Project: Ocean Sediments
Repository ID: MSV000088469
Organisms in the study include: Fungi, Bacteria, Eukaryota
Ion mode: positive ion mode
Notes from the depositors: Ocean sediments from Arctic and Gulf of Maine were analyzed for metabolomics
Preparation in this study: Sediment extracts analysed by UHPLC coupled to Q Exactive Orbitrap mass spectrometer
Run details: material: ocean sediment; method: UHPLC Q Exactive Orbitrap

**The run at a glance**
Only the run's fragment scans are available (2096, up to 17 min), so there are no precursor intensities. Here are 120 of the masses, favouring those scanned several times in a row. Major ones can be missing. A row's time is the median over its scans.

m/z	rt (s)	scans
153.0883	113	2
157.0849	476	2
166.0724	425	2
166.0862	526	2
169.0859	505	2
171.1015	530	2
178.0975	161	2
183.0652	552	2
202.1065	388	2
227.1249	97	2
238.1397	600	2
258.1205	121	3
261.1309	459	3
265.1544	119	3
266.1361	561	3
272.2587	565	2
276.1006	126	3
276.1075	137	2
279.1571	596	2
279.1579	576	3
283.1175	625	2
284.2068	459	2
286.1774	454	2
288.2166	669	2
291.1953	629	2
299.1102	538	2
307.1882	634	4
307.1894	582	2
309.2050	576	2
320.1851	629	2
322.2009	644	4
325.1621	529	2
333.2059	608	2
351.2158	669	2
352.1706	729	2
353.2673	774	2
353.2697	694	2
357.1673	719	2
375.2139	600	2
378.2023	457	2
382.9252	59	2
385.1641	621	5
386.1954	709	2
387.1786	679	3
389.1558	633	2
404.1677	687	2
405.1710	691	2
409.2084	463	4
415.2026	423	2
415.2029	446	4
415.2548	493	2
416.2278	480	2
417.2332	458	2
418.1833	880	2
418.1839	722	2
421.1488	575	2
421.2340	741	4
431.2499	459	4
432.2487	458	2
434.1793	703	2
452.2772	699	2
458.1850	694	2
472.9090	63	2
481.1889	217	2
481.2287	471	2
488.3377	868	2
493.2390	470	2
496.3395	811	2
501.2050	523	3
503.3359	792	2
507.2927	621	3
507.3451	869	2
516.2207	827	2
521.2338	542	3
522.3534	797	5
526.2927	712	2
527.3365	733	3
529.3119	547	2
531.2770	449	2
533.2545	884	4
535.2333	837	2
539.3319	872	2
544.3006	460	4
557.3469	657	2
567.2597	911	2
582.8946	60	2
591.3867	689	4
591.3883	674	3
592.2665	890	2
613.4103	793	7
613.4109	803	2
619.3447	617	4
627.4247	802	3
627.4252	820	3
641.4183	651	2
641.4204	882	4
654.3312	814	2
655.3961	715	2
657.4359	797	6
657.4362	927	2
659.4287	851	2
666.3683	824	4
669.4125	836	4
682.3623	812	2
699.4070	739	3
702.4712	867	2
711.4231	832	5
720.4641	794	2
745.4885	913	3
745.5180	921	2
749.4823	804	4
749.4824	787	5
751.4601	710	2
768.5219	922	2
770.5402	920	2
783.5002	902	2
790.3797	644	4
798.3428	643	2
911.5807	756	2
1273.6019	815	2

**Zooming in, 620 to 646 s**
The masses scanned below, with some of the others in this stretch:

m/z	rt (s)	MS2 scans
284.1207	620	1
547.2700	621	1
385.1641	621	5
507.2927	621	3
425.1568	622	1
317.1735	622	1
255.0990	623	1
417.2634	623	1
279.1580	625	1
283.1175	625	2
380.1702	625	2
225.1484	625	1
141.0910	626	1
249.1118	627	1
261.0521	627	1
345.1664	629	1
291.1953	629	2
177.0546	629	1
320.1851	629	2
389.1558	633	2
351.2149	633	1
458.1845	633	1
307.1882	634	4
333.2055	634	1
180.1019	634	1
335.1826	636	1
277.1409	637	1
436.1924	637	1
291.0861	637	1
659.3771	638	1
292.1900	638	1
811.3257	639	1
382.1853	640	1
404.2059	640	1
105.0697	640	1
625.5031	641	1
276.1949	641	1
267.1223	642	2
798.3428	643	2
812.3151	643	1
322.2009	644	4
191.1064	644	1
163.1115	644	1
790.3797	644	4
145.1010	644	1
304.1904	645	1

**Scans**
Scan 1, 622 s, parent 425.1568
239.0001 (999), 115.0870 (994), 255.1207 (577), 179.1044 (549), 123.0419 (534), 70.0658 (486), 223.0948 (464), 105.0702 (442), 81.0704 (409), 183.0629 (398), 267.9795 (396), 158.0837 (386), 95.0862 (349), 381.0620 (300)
By mass alone: 115.0870 C5H11N2O+, 105.0702 C8H9+, 95.0862 C7H11+, 81.0704 C6H9+.

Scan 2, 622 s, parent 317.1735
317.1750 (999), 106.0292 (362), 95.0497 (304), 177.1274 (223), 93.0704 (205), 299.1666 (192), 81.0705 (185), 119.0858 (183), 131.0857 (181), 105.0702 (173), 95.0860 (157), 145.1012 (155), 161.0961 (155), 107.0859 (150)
Ion formula C19H25O4+; adduct and structure open. This scan alone may not settle the call.
Peaks: 81.0705 C6H9+ | 93.0704 C7H9+ | 95.0497 C6H7O+ | 95.0860 C7H11+ | 105.0702 C8H9+ | 107.0859 C8H11+ | 119.0858 C9H11+ loss of C10H14O4 | 131.0857 C10H11+ loss of C9H14O4 | 145.1012 C11H13+ loss of C8H12O4 | 161.0961 C11H13O+ loss of C8H12O3 | 177.1274 C12H17O+ loss of C7H8O3 | 317.1750 C19H25O4+ (precursor)

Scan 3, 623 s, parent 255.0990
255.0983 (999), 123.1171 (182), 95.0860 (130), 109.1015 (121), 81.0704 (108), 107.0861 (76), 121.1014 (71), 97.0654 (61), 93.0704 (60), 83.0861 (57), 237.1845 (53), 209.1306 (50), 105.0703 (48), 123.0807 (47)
Best ion formula, uncertain: C14H16NaO3+. This spectrum alone may not be enough to confirm it.
Peaks: 81.0704 C6H9+ loss of C8H7NaO3 | 83.0861 C6H11+ loss of C8H5NaO3 | 93.0704 C7H9+ loss of C7H7NaO3 | 95.0860 C7H11+ loss of C7H5NaO3 | 97.0654 C6H9O+ loss of C8H7NaO2 | 105.0703 C8H9+ loss of C6H7NaO3 | 107.0861 C8H11+ loss of C6H5NaO3 | 109.1015 C8H13+ loss of C6H3NaO3 | 121.1014 C9H13+ loss of C5H3NaO3 | 123.0807 C8H11O+ loss of C6H5NaO2 | 255.0983 C14H16NaO3+ (precursor)

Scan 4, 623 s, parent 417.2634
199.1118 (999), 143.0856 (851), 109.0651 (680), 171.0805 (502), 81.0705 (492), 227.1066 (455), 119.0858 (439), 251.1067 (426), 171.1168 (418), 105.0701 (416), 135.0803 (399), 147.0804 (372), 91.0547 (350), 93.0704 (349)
Ion formula C25H37O5+; adduct and structure open.
Peaks: 81.0705 C6H9+ | 91.0547 C7H7+ | 93.0704 C7H9+ | 105.0701 C8H9+ | 109.0651 C7H9O+ | 119.0858 C9H11+ | 135.0803 C9H11O+ | 143.0856 C11H11+ | 147.0804 C10H11O+ | 171.0805 C12H11O+ | 171.1168 C13H15+ | 199.1118 C14H15O+ | 227.1066 C15H15O2+ loss of C10H22O3

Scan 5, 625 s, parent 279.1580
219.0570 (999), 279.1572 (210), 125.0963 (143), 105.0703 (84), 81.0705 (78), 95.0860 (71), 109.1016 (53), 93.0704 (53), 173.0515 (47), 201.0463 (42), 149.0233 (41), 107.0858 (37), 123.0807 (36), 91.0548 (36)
By mass alone: 125.0963 C8H13O+, 109.1016 C8H13+, 105.0703 C8H9+, 95.0860 C7H11+, 93.0704 C7H9+, 81.0705 C6H9+.

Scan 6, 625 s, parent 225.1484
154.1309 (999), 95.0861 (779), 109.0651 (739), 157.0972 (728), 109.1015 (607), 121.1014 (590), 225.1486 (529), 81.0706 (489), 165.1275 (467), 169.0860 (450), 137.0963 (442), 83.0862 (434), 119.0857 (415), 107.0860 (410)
Likely formula C13H20O3 ([M+H]+, ion C13H21O3+).
Peaks: 81.0706 C6H9+ loss of C7H12O3 | 83.0862 C6H11+ loss of C7H10O3 | 95.0861 C7H11+ loss of C6H10O3 | 107.0860 C8H11+ loss of C5H10O3 | 109.0651 C7H9O+ loss of C6H12O2 | 109.1015 C8H13+ loss of C5H8O3 | 119.0857 C9H11+ loss of C4H10O3 | 121.1014 C9H13+ loss of C4H8O3 | 137.0963 C9H13O+ loss of C4H8O2 | 165.1275 C11H17O+ loss of C2H4O2 | 169.0860 C9H13O3+ loss of C4H8 | 225.1486 C13H21O3+ (precursor)

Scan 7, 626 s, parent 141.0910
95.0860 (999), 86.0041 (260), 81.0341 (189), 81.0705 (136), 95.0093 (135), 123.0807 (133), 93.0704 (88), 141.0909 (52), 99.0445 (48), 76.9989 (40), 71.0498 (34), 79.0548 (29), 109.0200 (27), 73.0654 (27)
Ion formula C8H13O2+; adduct and structure open.
Peaks: 81.0341 C5H5O+ loss of C3H8O | 81.0705 C6H9+ loss of C2H4O2 | 93.0704 C7H9+ loss of CH4O2 | 95.0860 C7H11+ loss of CH2O2 | 99.0445 C5H7O2+ loss of C3H6 | 123.0807 C8H11O+ loss of H2O | 141.0909 C8H13O2+ (precursor)

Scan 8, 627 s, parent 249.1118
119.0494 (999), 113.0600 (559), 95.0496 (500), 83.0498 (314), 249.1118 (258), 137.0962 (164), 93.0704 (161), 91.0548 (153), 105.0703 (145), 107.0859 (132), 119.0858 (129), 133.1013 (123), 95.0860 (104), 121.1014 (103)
Ion formula C14H17O4+; adduct and structure open.
Candidates for C14H16O4 [M+H]+, with the chance of each: 0.10 Cc1ccc(C2OCC3OC=CC(O)C3O2)cc1 | 0.90 not listed
Peaks: 83.0498 C5H7O+ loss of C9H10O3 | 91.0548 C7H7+ loss of C7H10O4 | 93.0704 C7H9+ loss of C7H8O4 | 95.0496 C6H7O+ loss of C8H10O3 | 95.0860 C7H11+ loss of C7H6O4 | 105.0703 C8H9+ loss of C6H8O4 | 107.0859 C8H11+ loss of C6H6O4 | 113.0600 C6H9O2+ loss of C8H8O2 | 119.0494 C8H7O+ loss of C6H10O3 | 119.0858 C9H11+ loss of C5H6O4 | 121.1014 C9H13+ loss of C5H4O4 | 133.1013 C10H13+ loss of C4H4O4 | 137.0962 C9H13O+ loss of C5H4O3 | 249.1118 C14H17O4+ (precursor)

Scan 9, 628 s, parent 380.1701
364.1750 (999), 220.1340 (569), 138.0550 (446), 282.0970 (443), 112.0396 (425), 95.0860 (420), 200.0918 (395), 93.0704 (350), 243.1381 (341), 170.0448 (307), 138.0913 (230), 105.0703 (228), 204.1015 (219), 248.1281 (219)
Ion formula C19H26NO7+; adduct and structure open.
Peaks: 93.0704 C7H9+ | 95.0860 C7H11+ | 105.0703 C8H9+ | 112.0396 C5H6NO2+ | 138.0550 C7H8NO2+ | 138.0913 C8H12NO+ | 170.0448 C7H8NO4+ | 200.0918 C9H14NO4+ loss of C10H12O3 | 204.1015 C12H14NO2+ loss of C7H12O5 | 220.1340 C13H18NO2+ loss of C6H8O5 | 243.1381 C16H19O2+ loss of C3H7NO5 | 248.1281 C14H18NO3+ loss of C5H8O4 | 282.0970 C13H16NO6+ loss of C6H10O

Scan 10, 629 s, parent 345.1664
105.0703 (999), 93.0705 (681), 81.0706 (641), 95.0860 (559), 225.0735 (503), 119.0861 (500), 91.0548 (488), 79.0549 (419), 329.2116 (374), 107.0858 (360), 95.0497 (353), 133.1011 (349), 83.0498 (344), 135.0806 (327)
By mass alone: 135.0806 C9H11O+, 133.1011 C10H13+, 119.0861 C9H11+, 107.0858 C8H11+, 105.0703 C8H9+, 95.0860 C7H11+, 95.0497 C6H7O+, 93.0705 C7H9+, 91.0548 C7H7+, 83.0498 C5H7O+, 79.0549 C6H7+.

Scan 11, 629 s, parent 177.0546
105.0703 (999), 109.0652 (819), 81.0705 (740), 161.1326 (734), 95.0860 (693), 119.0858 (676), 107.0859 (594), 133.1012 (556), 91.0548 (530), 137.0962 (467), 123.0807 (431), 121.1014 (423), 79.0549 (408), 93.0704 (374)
Ion formula C10H9O3+; adduct and structure open. Much of the strong signal is not assigned to this ion.

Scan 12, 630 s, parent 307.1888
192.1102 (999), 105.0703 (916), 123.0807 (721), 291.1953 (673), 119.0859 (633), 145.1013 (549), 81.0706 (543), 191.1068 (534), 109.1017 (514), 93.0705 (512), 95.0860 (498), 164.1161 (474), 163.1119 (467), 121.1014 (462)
By mass alone: 163.1119 C11H15O+, 145.1013 C11H13+, 123.0807 C8H11O+, 121.1014 C9H13+, 119.0859 C9H11+, 109.1017 C8H13+, 105.0703 C8H9+, 95.0860 C7H11+, 93.0705 C7H9+.

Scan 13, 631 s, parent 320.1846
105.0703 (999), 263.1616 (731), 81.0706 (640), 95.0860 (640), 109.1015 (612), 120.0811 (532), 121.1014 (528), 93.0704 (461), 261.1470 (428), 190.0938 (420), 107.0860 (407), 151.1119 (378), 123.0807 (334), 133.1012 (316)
Likely formula C18H25NO4 ([M+H]+, ion C18H26NO4+). This scan alone may not settle the call.
Peaks: 81.0706 C6H9+ | 93.0704 C7H9+ | 95.0860 C7H11+ | 105.0703 C8H9+ | 107.0860 C8H11+ | 109.1015 C8H13+ | 120.0811 C8H10N+ | 121.1014 C9H13+ loss of C9H13NO4 | 123.0807 C8H11O+ loss of C10H15NO3 | 133.1012 C10H13+ loss of C8H13NO4 | 151.1119 C10H15O+ loss of C8H11NO3

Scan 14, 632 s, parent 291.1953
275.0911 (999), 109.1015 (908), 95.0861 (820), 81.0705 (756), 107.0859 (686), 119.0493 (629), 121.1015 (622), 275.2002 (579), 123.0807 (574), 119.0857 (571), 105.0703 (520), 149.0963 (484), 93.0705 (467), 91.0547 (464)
Ion formula C18H27O3+; adduct and structure open.
Peaks: 81.0705 C6H9+ | 91.0547 C7H7+ | 93.0705 C7H9+ loss of C11H18O3 | 95.0861 C7H11+ loss of C11H16O3 | 105.0703 C8H9+ loss of C10H18O3 | 107.0859 C8H11+ loss of C10H16O3 | 109.1015 C8H13+ loss of C10H14O3 | 119.0493 C8H7O+ loss of C10H20O2 | 119.0857 C9H11+ loss of C9H16O3 | 121.1015 C9H13+ loss of C9H14O3 | 123.0807 C8H11O+ loss of C10H16O2 | 149.0963 C10H13O+ loss of C8H14O2

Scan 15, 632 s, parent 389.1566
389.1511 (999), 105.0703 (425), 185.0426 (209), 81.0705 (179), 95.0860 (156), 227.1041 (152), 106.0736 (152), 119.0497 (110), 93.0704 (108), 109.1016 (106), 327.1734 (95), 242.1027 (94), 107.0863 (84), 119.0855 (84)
Mass differences fit C6H10O5 to 227.1041. By mass alone: 119.0855 C9H11+, 109.1016 C8H13+, 105.0703 C8H9+, 95.0860 C7H11+, 93.0704 C7H9+, 81.0705 C6H9+.

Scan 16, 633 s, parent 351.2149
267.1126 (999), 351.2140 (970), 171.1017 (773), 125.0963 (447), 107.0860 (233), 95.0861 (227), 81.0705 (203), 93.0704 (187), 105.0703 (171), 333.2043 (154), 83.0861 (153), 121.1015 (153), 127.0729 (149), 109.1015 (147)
Mass differences fit H2O to 333.2043. By mass alone: 171.1017 C9H15O3+, 125.0963 C8H13O+, 121.1015 C9H13+, 109.1015 C8H13+, 107.0860 C8H11+, 105.0703 C8H9+, 95.0861 C7H11+, 93.0704 C7H9+, 83.0861 C6H11+, 81.0705 C6H9+.

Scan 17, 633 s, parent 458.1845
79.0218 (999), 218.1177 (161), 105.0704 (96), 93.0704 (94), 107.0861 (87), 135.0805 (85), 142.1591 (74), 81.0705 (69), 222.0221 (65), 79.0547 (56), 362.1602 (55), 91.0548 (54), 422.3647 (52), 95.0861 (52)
Candidate ion formulas, none certain: C21H32NO8S+, score 0.67. Assuming C21H32NO8S+: fragment formulas: 362.1602 C19H24NO6+, 222.0221 C10H8NO3S+, 218.1177 C13H16NO2+, 135.0805 C9H11O+, 107.0861 C8H11+, 105.0704 C8H9+, 95.0861 C7H11+, 93.0704 C7H9+, 91.0548 C7H7+, 81.0705 C6H9+, 79.0547 C6H7+, 79.0218 C2H7OS+.

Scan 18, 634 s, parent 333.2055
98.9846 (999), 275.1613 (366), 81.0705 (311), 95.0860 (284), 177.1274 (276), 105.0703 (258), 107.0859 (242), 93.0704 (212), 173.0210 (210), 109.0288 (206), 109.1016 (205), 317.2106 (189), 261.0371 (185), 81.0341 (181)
Best ion formula, uncertain: C20H29O4+.
Peaks: 81.0341 C5H5O+ | 81.0705 C6H9+ | 93.0704 C7H9+ | 95.0860 C7H11+ | 105.0703 C8H9+ | 107.0859 C8H11+ | 109.0288 C6H5O2+ | 109.1016 C8H13+ | 177.1274 C12H17O+ loss of C8H12O3

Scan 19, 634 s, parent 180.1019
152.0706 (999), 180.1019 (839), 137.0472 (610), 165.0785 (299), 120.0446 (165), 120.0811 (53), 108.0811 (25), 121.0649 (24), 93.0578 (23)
[M+H]+ of C10H13NO2; best candidate, uncertain: ethyl 4-(methylamino)benzoate, CCOC(=O)c1ccc(NC)cc1.
Candidates for C10H13NO2 [M+H]+, with the chance of each: 0.54 ethyl 4-(methylamino)benzoate, CCOC(=O)c1ccc(NC)cc1 | 0.46 not listed
Peaks: 120.0446 C7H6NO+ loss of C3H8O | 120.0811 C8H10N+ loss of C2H4O2 | 137.0472 C7H7NO2+• | 152.0706 C8H10NO2+ loss of C2H4 | 165.0785 C9H11NO2+• | 180.1019 C10H14NO2+ (precursor)

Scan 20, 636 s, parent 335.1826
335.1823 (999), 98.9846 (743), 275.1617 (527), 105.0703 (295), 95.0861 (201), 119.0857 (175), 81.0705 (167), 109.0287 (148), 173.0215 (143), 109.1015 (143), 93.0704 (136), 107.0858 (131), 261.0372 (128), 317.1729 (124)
Likely formula C17H28O5 ([M+Na]+, ion C17H28NaO5+).
Peaks: 81.0705 C6H9+ | 93.0704 C7H9+ | 95.0861 C7H11+ | 105.0703 C8H9+ | 107.0858 C8H11+ | 109.0287 C6H5O2+ | 109.1015 C8H13+ | 119.0857 C9H11+ | 275.1617 C15H24NaO3+ loss of C2H4O2 | 317.1729 C17H26NaO4+ loss of H2O | 335.1823 C17H28NaO5+ (precursor)

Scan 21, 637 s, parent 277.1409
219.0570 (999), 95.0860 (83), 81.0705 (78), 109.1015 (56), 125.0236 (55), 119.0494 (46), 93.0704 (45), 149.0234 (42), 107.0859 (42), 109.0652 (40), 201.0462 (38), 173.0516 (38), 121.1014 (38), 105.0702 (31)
Ion formula C14H22NaO4+; adduct and structure open. This ion alone may not settle the call. Much of the strong signal is not assigned to this ion.

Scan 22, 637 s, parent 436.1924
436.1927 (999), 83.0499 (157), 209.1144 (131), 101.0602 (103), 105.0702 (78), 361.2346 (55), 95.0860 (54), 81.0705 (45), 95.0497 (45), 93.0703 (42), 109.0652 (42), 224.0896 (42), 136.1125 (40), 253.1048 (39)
By mass alone: 136.1125 C9H14N+, 109.0652 C7H9O+, 105.0702 C8H9+, 101.0602 C5H9O2+, 95.0860 C7H11+, 95.0497 C6H7O+, 93.0703 C7H9+, 81.0705 C6H9+.

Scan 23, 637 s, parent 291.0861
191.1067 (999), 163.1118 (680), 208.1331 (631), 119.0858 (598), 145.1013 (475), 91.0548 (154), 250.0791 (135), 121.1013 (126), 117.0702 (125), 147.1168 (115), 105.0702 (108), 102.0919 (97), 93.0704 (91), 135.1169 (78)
By mass alone: 145.1013 C11H13+, 121.1013 C9H13+, 119.0858 C9H11+, 117.0702 C9H9+, 105.0702 C8H9+, 102.0919 C5H12NO+, 93.0704 C7H9+, 91.0548 C7H7+.

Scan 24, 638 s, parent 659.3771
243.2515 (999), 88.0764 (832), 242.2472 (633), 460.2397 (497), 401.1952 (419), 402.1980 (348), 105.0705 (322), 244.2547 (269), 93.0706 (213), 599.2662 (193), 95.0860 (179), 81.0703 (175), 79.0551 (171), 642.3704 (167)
Best ion formula, uncertain: C35H56NaO10+.

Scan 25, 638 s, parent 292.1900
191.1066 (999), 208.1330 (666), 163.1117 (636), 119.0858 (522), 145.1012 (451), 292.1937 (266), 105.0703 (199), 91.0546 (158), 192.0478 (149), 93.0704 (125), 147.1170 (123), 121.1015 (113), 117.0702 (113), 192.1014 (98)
Ion formula C17H26NO3+; adduct and structure open.
Peaks: 91.0546 C7H7+ | 93.0704 C7H9+ loss of C10H17NO3 | 105.0703 C8H9+ loss of C9H17NO3 | 117.0702 C9H9+ loss of C8H17NO3 | 119.0858 C9H11+ loss of C8H15NO3 | 121.1015 C9H13+ loss of C8H13NO3 | 145.1012 C11H13+ loss of C6H13NO3 | 147.1170 C11H15+ loss of C6H11NO3 | 163.1117 C11H15O+ loss of C6H11NO2 | 191.1066 C12H15O2+ loss of C5H11NO | 192.1014 C11H14NO2+ loss of C6H12O | 208.1330 C12H18NO2+ loss of C5H8O | 292.1937 C17H26NO3+ (precursor)

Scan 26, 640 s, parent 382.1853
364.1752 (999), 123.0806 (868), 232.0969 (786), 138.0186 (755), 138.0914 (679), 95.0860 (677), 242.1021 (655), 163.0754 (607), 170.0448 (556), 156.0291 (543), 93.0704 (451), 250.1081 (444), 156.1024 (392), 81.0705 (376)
Likely formula C19H27NO7 ([M+H]+, ion C19H28NO7+).
Peaks: 81.0705 C6H9+ | 93.0704 C7H9+ | 95.0860 C7H11+ | 123.0806 C8H11O+ | 138.0186 C6H4NO3+ | 138.0914 C8H12NO+ | 156.0291 C6H6NO4+ | 156.1024 C8H14NO2+ | 163.0754 C10H11O2+ | 170.0448 C7H8NO4+ | 232.0969 C13H14NO3+ loss of C6H14O4 | 242.1021 C11H16NO5+ loss of C8H12O2 | 250.1081 C13H16NO4+ loss of C6H12O3 | 364.1752 C19H26NO6+ loss of H2O

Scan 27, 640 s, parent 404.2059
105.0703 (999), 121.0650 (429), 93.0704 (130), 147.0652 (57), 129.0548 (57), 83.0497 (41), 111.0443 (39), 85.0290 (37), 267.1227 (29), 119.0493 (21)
Likely formula C22H26O6 ([M+NH4]+, ion C22H30NO6+).
Candidates for C22H26O6 [M+NH4]+, with the chance of each: 0.47 Cc1ccc(C2OC3COC(c4ccc(C)cc4)OC3C(C(O)CO)O2)cc1 | 0.09 Cc1ccc(C2OCC(C(O)C(O)C3COC(c4ccc(C)cc4)O3)O2)cc1 | 0.04 Cc1ccccc1C1OC2COC(c3ccccc3C)OC2C(C(O)CO)O1 | 0.03 Cc1ccc(C2OCC(C3OC(c4ccc(C)cc4)OC3C(O)CO)O2)cc1 | 0.37 not listed
Peaks: 83.0497 C5H7O+ | 93.0704 C7H9+ | 105.0703 C8H9+ | 121.0650 C8H9O+ | 129.0548 C6H9O3+ | 147.0652 C6H11O4+

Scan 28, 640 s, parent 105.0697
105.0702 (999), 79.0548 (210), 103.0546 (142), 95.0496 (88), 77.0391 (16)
Ion formula C8H9+; adduct and structure open. Possibly formed in the source.

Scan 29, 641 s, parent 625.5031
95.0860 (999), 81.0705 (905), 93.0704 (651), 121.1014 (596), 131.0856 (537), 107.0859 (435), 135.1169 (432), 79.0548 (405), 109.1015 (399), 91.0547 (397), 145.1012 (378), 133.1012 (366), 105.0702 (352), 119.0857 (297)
Best ion formula, uncertain: C37H69O7+.
Peaks: 79.0548 C6H7+ | 81.0705 C6H9+ | 91.0547 C7H7+ | 93.0704 C7H9+ | 95.0860 C7H11+ | 105.0702 C8H9+ | 107.0859 C8H11+ | 109.1015 C8H13+ | 119.0857 C9H11+ | 121.1014 C9H13+ | 131.0856 C10H11+ | 133.1012 C10H13+ | 135.1169 C10H15+ | 145.1012 C11H13+

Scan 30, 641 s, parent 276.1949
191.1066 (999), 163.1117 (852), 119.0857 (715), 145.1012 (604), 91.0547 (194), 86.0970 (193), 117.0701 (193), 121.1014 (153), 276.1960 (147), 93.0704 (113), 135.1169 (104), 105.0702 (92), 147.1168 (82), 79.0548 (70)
Likely formula C17H25NO2 ([M+H]+, ion C17H26NO2+).
Peaks: 79.0548 C6H7+ loss of C11H19NO2 | 86.0970 C5H12N+ loss of C12H14O2 | 91.0547 C7H7+ loss of C10H19NO2 | 93.0704 C7H9+ loss of C10H17NO2 | 105.0702 C8H9+ loss of C9H17NO2 | 117.0701 C9H9+ loss of C8H17NO2 | 119.0857 C9H11+ loss of C8H15NO2 | 121.1014 C9H13+ loss of C8H13NO2 | 135.1169 C10H15+ loss of C7H11NO2 | 145.1012 C11H13+ loss of C6H13NO2 | 147.1168 C11H15+ loss of C6H11NO2 | 163.1117 C11H15O+ loss of C6H11NO | 191.1066 C12H15O2+ loss of C5H11N | 276.1960 C17H26NO2+ (precursor)

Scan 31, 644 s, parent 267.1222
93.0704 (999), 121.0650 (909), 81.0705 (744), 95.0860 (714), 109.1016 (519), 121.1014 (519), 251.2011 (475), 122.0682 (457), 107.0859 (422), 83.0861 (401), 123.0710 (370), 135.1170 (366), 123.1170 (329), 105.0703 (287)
Likely formula C14H18O5 ([M+H]+, ion C14H19O5+).
Peaks: 81.0705 C6H9+ loss of C8H10O5 | 83.0861 C6H11+ loss of C8H8O5 | 93.0704 C7H9+ loss of C7H10O5 | 95.0860 C7H11+ loss of C7H8O5 | 105.0703 C8H9+ loss of C6H10O5 | 107.0859 C8H11+ loss of C6H8O5 | 109.1016 C8H13+ loss of C6H6O5 | 121.0650 C8H9O+ loss of C6H10O4 | 121.1014 C9H13+ loss of C5H6O5 | 123.1170 C9H15+ loss of C5H4O5 | 135.1170 C10H15+ loss of C4H4O5

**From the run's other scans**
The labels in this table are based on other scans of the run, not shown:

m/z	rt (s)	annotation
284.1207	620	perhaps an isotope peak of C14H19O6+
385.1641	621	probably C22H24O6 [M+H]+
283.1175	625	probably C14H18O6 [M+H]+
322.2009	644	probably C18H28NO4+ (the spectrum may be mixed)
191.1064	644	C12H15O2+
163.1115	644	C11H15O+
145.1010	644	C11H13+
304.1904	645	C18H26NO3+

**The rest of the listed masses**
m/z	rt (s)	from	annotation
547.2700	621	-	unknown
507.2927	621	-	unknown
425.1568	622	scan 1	unknown
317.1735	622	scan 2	probably C19H25O4+
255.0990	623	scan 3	tentatively C14H16NaO3+
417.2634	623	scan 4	C25H37O5+
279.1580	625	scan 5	unknown
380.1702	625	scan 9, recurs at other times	C19H26NO7+ (perhaps background, or a peak's tail)
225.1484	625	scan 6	probably C13H20O3 [M+H]+
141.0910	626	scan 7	C8H13O2+
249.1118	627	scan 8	C14H17O4+
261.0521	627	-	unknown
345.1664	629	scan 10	unknown
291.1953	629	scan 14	C18H27O3+
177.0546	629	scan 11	probably C10H9O3+ (the spectrum may be mixed)
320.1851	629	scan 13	probably C18H25NO4 [M+H]+
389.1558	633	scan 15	unknown
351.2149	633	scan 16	unknown
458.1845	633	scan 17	unknown
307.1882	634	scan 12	unknown
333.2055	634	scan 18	tentatively C20H29O4+
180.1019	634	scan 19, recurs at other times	tentatively ethyl 4-(methylamino)benzoate, C10H13NO2 [M+H]+ (perhaps background, or a peak's tail)
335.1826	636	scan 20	probably C17H28O5 [M+Na]+
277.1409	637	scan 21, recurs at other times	probably C14H22NaO4+ (the spectrum may be mixed) (perhaps background, or a peak's tail)
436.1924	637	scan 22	unknown
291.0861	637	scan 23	unknown
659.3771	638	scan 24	tentatively C35H56NaO10+
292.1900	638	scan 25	C17H26NO3+
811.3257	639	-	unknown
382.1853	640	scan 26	probably C19H27NO7 [M+H]+
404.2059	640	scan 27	probably C22H26O6 [M+NH4]+
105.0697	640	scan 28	probably C8H9+
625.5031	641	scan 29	tentatively C37H69O7+
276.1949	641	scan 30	probably C17H25NO2 [M+H]+
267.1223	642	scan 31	probably C14H18O5 [M+H]+
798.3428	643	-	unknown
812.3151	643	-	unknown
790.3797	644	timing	probably [2M+NH4]+ of the molecule that gives 404.2059 (C22H26O6)

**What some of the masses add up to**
- At 640 s, 2 masses probably come from one molecule, C22H26O6: 404.2059 [M+NH4]+ and 790.3797 [2M+NH4]+.